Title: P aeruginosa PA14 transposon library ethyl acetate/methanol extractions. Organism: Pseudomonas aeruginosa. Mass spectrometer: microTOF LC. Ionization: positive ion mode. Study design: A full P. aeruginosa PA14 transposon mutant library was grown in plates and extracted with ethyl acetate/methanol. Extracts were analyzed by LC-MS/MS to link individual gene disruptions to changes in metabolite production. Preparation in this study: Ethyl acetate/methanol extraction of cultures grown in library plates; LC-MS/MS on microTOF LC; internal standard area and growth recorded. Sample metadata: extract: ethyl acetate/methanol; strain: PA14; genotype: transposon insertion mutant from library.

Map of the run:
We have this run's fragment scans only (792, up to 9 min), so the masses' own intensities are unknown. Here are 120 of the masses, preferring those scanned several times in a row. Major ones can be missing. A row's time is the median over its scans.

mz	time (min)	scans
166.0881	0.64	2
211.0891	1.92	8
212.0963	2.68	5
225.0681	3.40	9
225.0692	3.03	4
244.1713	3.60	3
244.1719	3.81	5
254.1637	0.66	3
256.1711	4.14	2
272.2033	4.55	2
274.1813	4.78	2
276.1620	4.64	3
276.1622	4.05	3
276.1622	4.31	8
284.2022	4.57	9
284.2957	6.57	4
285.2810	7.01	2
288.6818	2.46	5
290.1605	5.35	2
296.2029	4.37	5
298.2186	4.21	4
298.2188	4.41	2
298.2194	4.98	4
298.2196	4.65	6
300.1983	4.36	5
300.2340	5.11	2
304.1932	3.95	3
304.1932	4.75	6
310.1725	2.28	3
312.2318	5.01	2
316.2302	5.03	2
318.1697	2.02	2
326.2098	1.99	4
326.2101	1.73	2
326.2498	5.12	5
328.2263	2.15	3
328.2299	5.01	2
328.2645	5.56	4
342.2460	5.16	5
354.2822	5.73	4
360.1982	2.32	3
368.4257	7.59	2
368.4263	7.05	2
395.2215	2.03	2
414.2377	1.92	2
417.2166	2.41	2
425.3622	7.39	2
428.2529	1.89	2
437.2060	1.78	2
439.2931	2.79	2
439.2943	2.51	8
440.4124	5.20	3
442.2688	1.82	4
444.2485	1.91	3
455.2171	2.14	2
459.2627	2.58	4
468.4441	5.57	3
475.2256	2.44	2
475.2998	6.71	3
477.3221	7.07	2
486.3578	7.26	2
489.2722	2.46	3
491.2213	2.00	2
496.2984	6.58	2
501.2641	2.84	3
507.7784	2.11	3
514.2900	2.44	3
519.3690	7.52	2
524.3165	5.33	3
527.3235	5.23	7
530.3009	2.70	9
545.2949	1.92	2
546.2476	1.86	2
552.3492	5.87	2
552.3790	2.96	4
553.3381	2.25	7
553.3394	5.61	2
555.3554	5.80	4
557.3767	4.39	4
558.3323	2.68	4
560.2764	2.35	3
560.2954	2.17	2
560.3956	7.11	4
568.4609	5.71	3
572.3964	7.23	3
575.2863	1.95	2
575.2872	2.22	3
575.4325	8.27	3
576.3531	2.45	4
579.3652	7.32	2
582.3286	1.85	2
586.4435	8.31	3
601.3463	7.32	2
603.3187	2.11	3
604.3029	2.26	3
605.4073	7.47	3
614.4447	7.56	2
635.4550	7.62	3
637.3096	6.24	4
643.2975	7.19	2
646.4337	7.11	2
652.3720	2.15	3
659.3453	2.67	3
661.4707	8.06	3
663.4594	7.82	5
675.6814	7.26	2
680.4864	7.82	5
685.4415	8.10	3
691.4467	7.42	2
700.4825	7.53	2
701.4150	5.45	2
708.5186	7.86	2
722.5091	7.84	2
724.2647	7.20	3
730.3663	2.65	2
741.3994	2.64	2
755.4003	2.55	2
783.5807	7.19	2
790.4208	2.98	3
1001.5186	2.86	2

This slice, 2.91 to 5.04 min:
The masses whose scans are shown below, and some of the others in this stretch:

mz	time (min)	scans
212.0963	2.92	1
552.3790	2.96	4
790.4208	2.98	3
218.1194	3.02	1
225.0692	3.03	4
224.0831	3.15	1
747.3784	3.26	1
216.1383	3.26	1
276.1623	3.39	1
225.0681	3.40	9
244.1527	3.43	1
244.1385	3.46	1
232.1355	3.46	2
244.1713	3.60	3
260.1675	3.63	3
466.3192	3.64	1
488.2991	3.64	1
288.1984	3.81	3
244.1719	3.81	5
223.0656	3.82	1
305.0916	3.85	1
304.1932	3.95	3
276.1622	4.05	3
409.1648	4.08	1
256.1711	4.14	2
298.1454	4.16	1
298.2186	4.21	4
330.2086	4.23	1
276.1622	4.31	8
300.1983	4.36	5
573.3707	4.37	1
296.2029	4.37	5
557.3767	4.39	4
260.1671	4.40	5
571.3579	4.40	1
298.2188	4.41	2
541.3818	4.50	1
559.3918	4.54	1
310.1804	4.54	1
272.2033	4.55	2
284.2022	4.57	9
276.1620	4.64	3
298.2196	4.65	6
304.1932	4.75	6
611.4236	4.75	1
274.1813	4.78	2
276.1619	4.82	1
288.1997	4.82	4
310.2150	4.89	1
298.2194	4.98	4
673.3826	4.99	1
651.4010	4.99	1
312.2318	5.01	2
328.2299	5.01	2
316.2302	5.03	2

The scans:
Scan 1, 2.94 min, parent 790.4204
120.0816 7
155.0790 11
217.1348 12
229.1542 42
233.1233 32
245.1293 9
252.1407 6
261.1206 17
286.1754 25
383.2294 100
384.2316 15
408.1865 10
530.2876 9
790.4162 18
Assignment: Tentative composition C41H56N7O9+. A better scan would help confirm this.
Peaks: 120.0816 C8H10N+; 217.1348 C13H17N2O+; 229.1542 C11H21N2O3+; 233.1233 C8H17N4O4+; 245.1293 C14H17N2O2+; 790.4162 precursor
Ranked candidates for C41H55N7O9 [M+H]+: CCC(C)C(NC(=O)C1CCCN1C(=O)CNC(=O)C1CCCN1C(=O)C(Cc1ccccc1)NC(=O)C1CCCN1C(=O)C(N)Cc1ccc(O)cc1)C(=O)O: 0.37; none of these: 0.63

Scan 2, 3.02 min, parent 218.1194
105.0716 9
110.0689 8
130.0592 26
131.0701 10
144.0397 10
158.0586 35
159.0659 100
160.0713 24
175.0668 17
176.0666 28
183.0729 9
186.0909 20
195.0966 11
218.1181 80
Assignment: Tentative composition C13H16NO2+.
Peaks: 105.0716 C8H9+; 158.0586 C10H8NO+; 186.0909 C12H12NO+; 218.1181 precursor
Ranked candidates for C13H15NO2 [M+H]+: 2-butyl-1-hydroxyquinolin-4-one, CCCCc1cc(=O)c2ccccc2n1O: 0.12; none of these: 0.88

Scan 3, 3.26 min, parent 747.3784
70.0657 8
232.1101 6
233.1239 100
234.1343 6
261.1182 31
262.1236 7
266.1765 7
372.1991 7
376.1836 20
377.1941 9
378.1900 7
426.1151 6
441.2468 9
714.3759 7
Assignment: Tentative composition C39H51N6O9+. A better scan would help confirm this.
Peaks: 70.0657 C4H8N+; 233.1239 C8H17N4O4+; 266.1765 C15H24NO3+

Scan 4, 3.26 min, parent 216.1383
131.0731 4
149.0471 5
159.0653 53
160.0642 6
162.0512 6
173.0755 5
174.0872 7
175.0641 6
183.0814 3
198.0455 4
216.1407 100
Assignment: Tentative composition C14H18NO+. A better scan would help confirm this.

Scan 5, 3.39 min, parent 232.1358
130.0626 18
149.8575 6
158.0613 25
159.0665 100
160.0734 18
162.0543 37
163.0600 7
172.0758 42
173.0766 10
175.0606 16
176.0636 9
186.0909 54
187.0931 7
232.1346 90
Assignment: [M+H]+ of C14H17NO2; best candidate, uncertain: 1-hydroxy-2-pentylquinolin-4-one, CCCCCc1cc(=O)c2ccccc2n1O.
Peaks: 158.0613 C10H8NO+; 162.0543 C9H8NO2+; 172.0758 C11H10NO+; 186.0909 C12H12NO+; 232.1346 precursor
Ranked candidates for C14H17NO2 [M+H]+: 1-hydroxy-2-pentylquinolin-4-one, CCCCCc1cc(=O)c2ccccc2n1O: 0.57; none of these: 0.43

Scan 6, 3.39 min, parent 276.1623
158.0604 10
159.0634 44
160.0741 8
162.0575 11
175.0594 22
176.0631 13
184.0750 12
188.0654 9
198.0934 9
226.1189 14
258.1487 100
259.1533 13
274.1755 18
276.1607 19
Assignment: Tentative composition C16H22NO3+. A better scan would help confirm this. Much of the strong signal is not assigned to this ion.

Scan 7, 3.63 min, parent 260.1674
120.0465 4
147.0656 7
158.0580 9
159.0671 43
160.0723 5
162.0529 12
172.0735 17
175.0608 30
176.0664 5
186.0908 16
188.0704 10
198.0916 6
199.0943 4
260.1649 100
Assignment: Reads as calcium adduct ion (CaC15H26N+).

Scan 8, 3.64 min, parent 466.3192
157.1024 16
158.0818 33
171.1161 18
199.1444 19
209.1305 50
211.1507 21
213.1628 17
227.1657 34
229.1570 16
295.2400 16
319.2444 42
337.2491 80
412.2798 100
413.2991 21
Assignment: Likely glycocholic acid, CC(CCC(=O)NCC(=O)O)C1CCC2C3C(O)CC4CC(O)CCC4(C)C3CC(O)C12C (C26H43NO6, [M+H]+).
Peaks: 157.1024 C12H13+; 158.0818 C7H12NO3+ (*C(C)CCC(=O)NCC(=O)O); 171.1161 C13H15+; 209.1305 C16H17+; 213.1628 C16H21+; 227.1657 C13H23O3+; 229.1570 C16H21O+; 337.2491 C24H33O+
Ranked candidates for C26H43NO6 [M+H]+: glycocholic acid, CC(CCC(=O)NCC(=O)O)C1CCC2C3C(O)CC4CC(O)CCC4(C)C3CC(O)C12C: 0.78; CC(CCC(=O)NCC(=O)O)C1CCC2C3(O)CCC4CC(O)CCC4(C)C3CC(O)C12C: 0.07; none of these: 0.15

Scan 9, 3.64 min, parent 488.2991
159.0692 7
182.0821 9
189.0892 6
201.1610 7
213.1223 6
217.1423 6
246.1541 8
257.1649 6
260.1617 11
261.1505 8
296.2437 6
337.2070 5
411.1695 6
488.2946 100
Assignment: Elutes with scan 8, and the two masses fit one molecule, C26H43NO6, as [M+H]+ there and [M+Na]+ here. So this ion is probably C26H43NNaO6+.
Peaks: 182.0821 C9H12NO3+; 217.1423 C11H21O4+; 261.1505 C16H21O3+; 488.2946 precursor

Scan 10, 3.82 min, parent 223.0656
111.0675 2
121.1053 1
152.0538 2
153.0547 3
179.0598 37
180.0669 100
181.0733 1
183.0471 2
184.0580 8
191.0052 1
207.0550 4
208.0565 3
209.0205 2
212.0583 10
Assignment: Reads as calcium adduct ion (CaC10H15O3+).

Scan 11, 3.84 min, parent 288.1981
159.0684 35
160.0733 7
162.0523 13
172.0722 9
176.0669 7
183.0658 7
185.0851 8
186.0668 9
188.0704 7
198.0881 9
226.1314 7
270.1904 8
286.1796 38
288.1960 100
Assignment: Tentative composition C18H26NO2+. A better scan would help confirm this.

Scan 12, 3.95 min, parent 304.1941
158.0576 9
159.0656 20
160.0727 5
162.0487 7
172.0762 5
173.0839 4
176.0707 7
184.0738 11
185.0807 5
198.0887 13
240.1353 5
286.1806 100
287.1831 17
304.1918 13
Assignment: Tentative composition C18H26NO3+.
Peaks: 172.0762 C11H10NO+; 176.0707 C10H10NO2+; 286.1806 C18H24NO2+; 304.1918 precursor

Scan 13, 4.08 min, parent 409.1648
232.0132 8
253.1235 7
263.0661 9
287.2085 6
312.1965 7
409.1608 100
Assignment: Tentative composition C22H26NaO6+. This ion alone may not settle the call.
Peaks: 253.1235 C17H17O2+; 263.0661 C15H12NaO3+; 409.1608 precursor

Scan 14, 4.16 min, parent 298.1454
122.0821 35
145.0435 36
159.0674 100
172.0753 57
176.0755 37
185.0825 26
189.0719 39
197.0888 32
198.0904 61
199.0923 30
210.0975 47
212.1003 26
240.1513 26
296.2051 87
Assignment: Tentative composition C18H20NO3+. A better scan would help confirm this.

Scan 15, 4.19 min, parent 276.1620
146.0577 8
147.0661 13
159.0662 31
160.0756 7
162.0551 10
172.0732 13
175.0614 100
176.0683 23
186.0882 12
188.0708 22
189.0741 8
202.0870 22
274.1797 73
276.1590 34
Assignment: Likely formula C16H21NO3 ([M+H]+, ion C16H22NO3+). Class: Quinolines and derivatives. A better scan would help confirm this.
Peaks: 160.0756 C10H10NO+; 162.0551 C9H8NO2+; 188.0708 C11H10NO2+; 202.0870 C12H12NO2+; 276.1590 precursor
Ranked candidates: 2-heptyl-1,3-dihydroxyquinolin-4-one, CCCCCCCc1c(O)c(=O)c2ccccc2n1O as [M+H]+: 0.11; 1-hydroxy-2-(7-hydroxyheptyl)quinolin-1-ium-4-ol, OCCCCCCCc1cc(O)c2ccccc2[n+]1O as [M+H]+: 0.09; 3-hydroxy-2-(7-hydroxyheptyl)-1H-quinolin-4-one, OCCCCCCCc1nc2ccccc2c(O)c1O as [M+H]+ (in silico): 0.09; none of these: 0.71

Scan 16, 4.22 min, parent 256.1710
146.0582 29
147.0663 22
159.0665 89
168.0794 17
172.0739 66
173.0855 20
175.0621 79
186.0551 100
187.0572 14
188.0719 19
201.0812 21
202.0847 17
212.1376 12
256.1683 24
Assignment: Tentative composition C17H22NO+. A better scan would help confirm this. Much of the strong signal is not assigned to this ion.

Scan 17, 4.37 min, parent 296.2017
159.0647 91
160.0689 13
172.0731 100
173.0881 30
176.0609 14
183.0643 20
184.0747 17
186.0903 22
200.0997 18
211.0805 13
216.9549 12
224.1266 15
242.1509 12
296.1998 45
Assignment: Tentative composition C20H26NO+. A better scan would help confirm this. Much of the strong signal is not assigned to this ion.

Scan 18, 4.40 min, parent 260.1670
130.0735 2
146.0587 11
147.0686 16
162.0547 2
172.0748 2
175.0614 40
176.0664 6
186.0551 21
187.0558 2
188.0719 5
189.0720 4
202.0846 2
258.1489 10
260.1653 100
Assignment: Likely formula C16H21NO2 ([M+H]+, ion C16H22NO2+).
Peaks: 146.0587 C9H8NO+; 162.0547 C9H8NO2+; 172.0748 C11H10NO+; 188.0719 C11H10NO2+; 202.0846 C12H12NO2+; 260.1653 precursor
Ranked candidates for C16H21NO2 [M+H]+: 2-heptyl-3-hydroxy-4(1H)-Quinolone, CCCCCCCc1nc2ccccc2c(O)c1O: 0.38; none of these: 0.62

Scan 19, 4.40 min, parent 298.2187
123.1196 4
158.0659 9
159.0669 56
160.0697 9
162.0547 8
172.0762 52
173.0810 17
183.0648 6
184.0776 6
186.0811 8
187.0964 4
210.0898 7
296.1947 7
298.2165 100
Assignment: Tentative composition C20H28NO+. A better scan would help confirm this.
Peaks: 172.0762 C11H10NO+; 184.0776 C12H10NO+; 298.2165 precursor

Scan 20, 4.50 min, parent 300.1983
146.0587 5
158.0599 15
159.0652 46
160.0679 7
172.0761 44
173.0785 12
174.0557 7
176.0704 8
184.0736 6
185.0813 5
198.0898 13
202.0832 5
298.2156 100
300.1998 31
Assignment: Reads as calcium adduct ion (CaC18H30N+).

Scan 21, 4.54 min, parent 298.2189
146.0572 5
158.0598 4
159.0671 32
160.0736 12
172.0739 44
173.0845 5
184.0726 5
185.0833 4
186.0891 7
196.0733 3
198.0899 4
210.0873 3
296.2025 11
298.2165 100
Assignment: [M+H]+ of C20H27NO; a weak lead is CCCCCCCCC=CCc1cc(=O)c2ccccc2[nH]1 or something close to it.
Peaks: 158.0598 C10H8NO+; 172.0739 C11H10NO+; 186.0891 C12H12NO+; 198.0899 C13H12NO+; 298.2165 precursor

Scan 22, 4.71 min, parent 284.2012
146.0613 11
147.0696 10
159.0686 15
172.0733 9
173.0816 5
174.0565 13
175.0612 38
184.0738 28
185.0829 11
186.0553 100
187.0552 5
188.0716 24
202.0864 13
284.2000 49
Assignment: Reads as calcium adduct ion (CaC13H30N3O+).

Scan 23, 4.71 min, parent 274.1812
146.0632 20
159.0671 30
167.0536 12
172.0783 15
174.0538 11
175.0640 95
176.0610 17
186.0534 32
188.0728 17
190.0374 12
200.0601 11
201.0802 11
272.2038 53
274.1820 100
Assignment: Likely formula C17H23NO2 ([M+H]+, ion C17H24NO2+).

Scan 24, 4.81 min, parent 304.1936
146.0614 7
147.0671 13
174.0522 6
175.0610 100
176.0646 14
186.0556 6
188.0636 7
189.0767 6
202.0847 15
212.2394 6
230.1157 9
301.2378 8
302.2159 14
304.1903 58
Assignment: Tentative composition C18H26NO3+.
Peaks: 146.0614 C9H8NO+; 202.0847 C12H12NO2+; 230.1157 C14H16NO2+; 304.1903 precursor

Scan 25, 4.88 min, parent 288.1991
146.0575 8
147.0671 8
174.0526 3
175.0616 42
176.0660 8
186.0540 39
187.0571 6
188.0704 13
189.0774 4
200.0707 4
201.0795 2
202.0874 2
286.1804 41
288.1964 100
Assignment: Reads as calcium adduct ion (CaC17H30N+).

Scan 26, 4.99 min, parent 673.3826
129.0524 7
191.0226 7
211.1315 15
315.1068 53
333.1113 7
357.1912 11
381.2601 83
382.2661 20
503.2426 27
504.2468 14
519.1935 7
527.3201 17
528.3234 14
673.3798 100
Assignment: [M+Na]+ of C32H58O13; a weak lead is Rha-Rha-C10-C10, CCCCCCCC(CC(=O)O)OC(=O)CC(CCCCCCC)OC1OC(C)C(O)C(O)C1OC1OC(C)C(O)C(O)C1O or something close to it. Class: Fatty Acyls.
Peaks: 129.0524 C4H10NaO3+; 527.3201 C26H48NaO9+; 673.3798 precursor

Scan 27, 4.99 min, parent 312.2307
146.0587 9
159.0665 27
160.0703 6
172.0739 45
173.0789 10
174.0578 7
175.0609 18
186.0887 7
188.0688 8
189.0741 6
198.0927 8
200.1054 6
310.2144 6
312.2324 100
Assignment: Likely formula C21H29NO ([M+H]+, ion C21H30NO+). A better scan would help confirm this.
Peaks: 146.0587 C9H8NO+; 172.0739 C11H10NO+; 198.0927 C13H12NO+; 200.1054 C13H14NO+; 312.2324 precursor
Ranked candidates for C21H29NO [M+H]+: 2-(3'-(2'-hexylcyclopropyl)propyl)-4-hydroxyquinoline, CCCCCCC1CC1CCCc1cc(=O)c2ccccc2[nH]1: 0.07; CCCCCCC=CCCCCc1cc(=O)c2ccccc2[nH]1 (in silico): 0.04; none of these: 0.89

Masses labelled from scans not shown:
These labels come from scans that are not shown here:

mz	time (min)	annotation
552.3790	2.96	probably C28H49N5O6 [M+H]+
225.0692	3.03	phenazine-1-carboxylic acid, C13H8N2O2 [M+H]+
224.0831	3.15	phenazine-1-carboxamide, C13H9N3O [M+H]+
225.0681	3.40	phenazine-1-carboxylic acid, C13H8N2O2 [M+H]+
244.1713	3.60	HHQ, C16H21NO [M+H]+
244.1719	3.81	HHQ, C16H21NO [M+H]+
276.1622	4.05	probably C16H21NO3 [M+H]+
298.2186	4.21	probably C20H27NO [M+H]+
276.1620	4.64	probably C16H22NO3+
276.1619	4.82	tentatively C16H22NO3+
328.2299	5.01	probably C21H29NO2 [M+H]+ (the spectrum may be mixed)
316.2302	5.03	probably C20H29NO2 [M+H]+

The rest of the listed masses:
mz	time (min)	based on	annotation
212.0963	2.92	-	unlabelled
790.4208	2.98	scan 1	tentatively C41H56N7O9+
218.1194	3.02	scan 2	tentatively C13H16NO2+
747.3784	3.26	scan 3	tentatively C39H51N6O9+
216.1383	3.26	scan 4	tentatively C14H18NO+
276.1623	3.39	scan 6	tentatively C16H22NO3+ (the spectrum may be mixed)
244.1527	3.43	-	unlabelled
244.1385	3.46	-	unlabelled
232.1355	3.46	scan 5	tentatively 1-hydroxy-2-pentylquinolin-4-one, C14H17NO2 [M+H]+
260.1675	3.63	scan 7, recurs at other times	probably a calcium adduct ion (perhaps background, or a peak's tail)
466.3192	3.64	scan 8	likely glycocholic acid, C26H43NO6 [M+H]+
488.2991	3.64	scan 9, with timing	probably [M+Na]+ of the molecule that gives 466.3192 (likely glycocholic acid)
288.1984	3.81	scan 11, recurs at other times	tentatively C18H26NO2+ (perhaps background, or a peak's tail)
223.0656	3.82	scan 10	probably a calcium adduct ion
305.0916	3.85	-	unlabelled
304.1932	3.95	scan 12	tentatively C18H26NO3+
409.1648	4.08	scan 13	tentatively C22H26NaO6+
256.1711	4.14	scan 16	tentatively C17H22NO+ (the spectrum may be mixed)
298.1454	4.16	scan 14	tentatively C18H20NO3+
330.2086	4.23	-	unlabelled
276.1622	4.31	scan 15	probably C16H21NO3 [M+H]+
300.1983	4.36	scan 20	probably a calcium adduct ion
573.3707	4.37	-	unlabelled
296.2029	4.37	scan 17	tentatively C20H26NO+ (the spectrum may be mixed)
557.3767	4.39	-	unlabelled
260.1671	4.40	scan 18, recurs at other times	probably C16H21NO2 [M+H]+ (perhaps background, or a peak's tail)
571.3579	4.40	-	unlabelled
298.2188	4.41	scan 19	tentatively C20H28NO+
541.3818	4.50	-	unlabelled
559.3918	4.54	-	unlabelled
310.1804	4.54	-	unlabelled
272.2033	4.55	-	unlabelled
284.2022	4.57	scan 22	probably a calcium adduct ion
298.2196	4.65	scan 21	tentatively CCCCCCCCC=CCc1cc(=O)c2ccccc2[nH]1 or an isomer, C20H27NO [M+H]+
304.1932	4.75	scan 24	tentatively C18H26NO3+
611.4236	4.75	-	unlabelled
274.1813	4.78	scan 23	probably C17H23NO2 [M+H]+
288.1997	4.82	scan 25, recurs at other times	probably a calcium adduct ion (perhaps background, or a peak's tail)
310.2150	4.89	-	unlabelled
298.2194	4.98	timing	probably [M+H-H2O]+ of the molecule that gives 316.2302 (C20H29NO2)
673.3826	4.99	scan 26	tentatively Rha-Rha-C10-C10 or an isomer, C32H58O13 [M+Na]+
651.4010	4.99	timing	probably [M+H]+ of the molecule that gives 673.3826 (tentatively Rha-Rha-C10-C10 or an isomer)
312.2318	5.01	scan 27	probably C21H29NO [M+H]+

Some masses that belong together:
- At 3.64 min, 2 masses probably come from one molecule, likely glycocholic acid (C26H43NO6): 466.3192 [M+H]+ and 488.2991 [M+Na]+.
- At 4.99 min, 2 masses probably come from one molecule, tentatively Rha-Rha-C10-C10 or an isomer (C32H58O13): 673.3826 [M+Na]+ and 651.4010 [M+H]+.
- At 5.03 min, 2 masses probably come from one molecule, C20H29NO2: 316.2302 [M+H]+ and 298.2194 [M+H-H2O]+.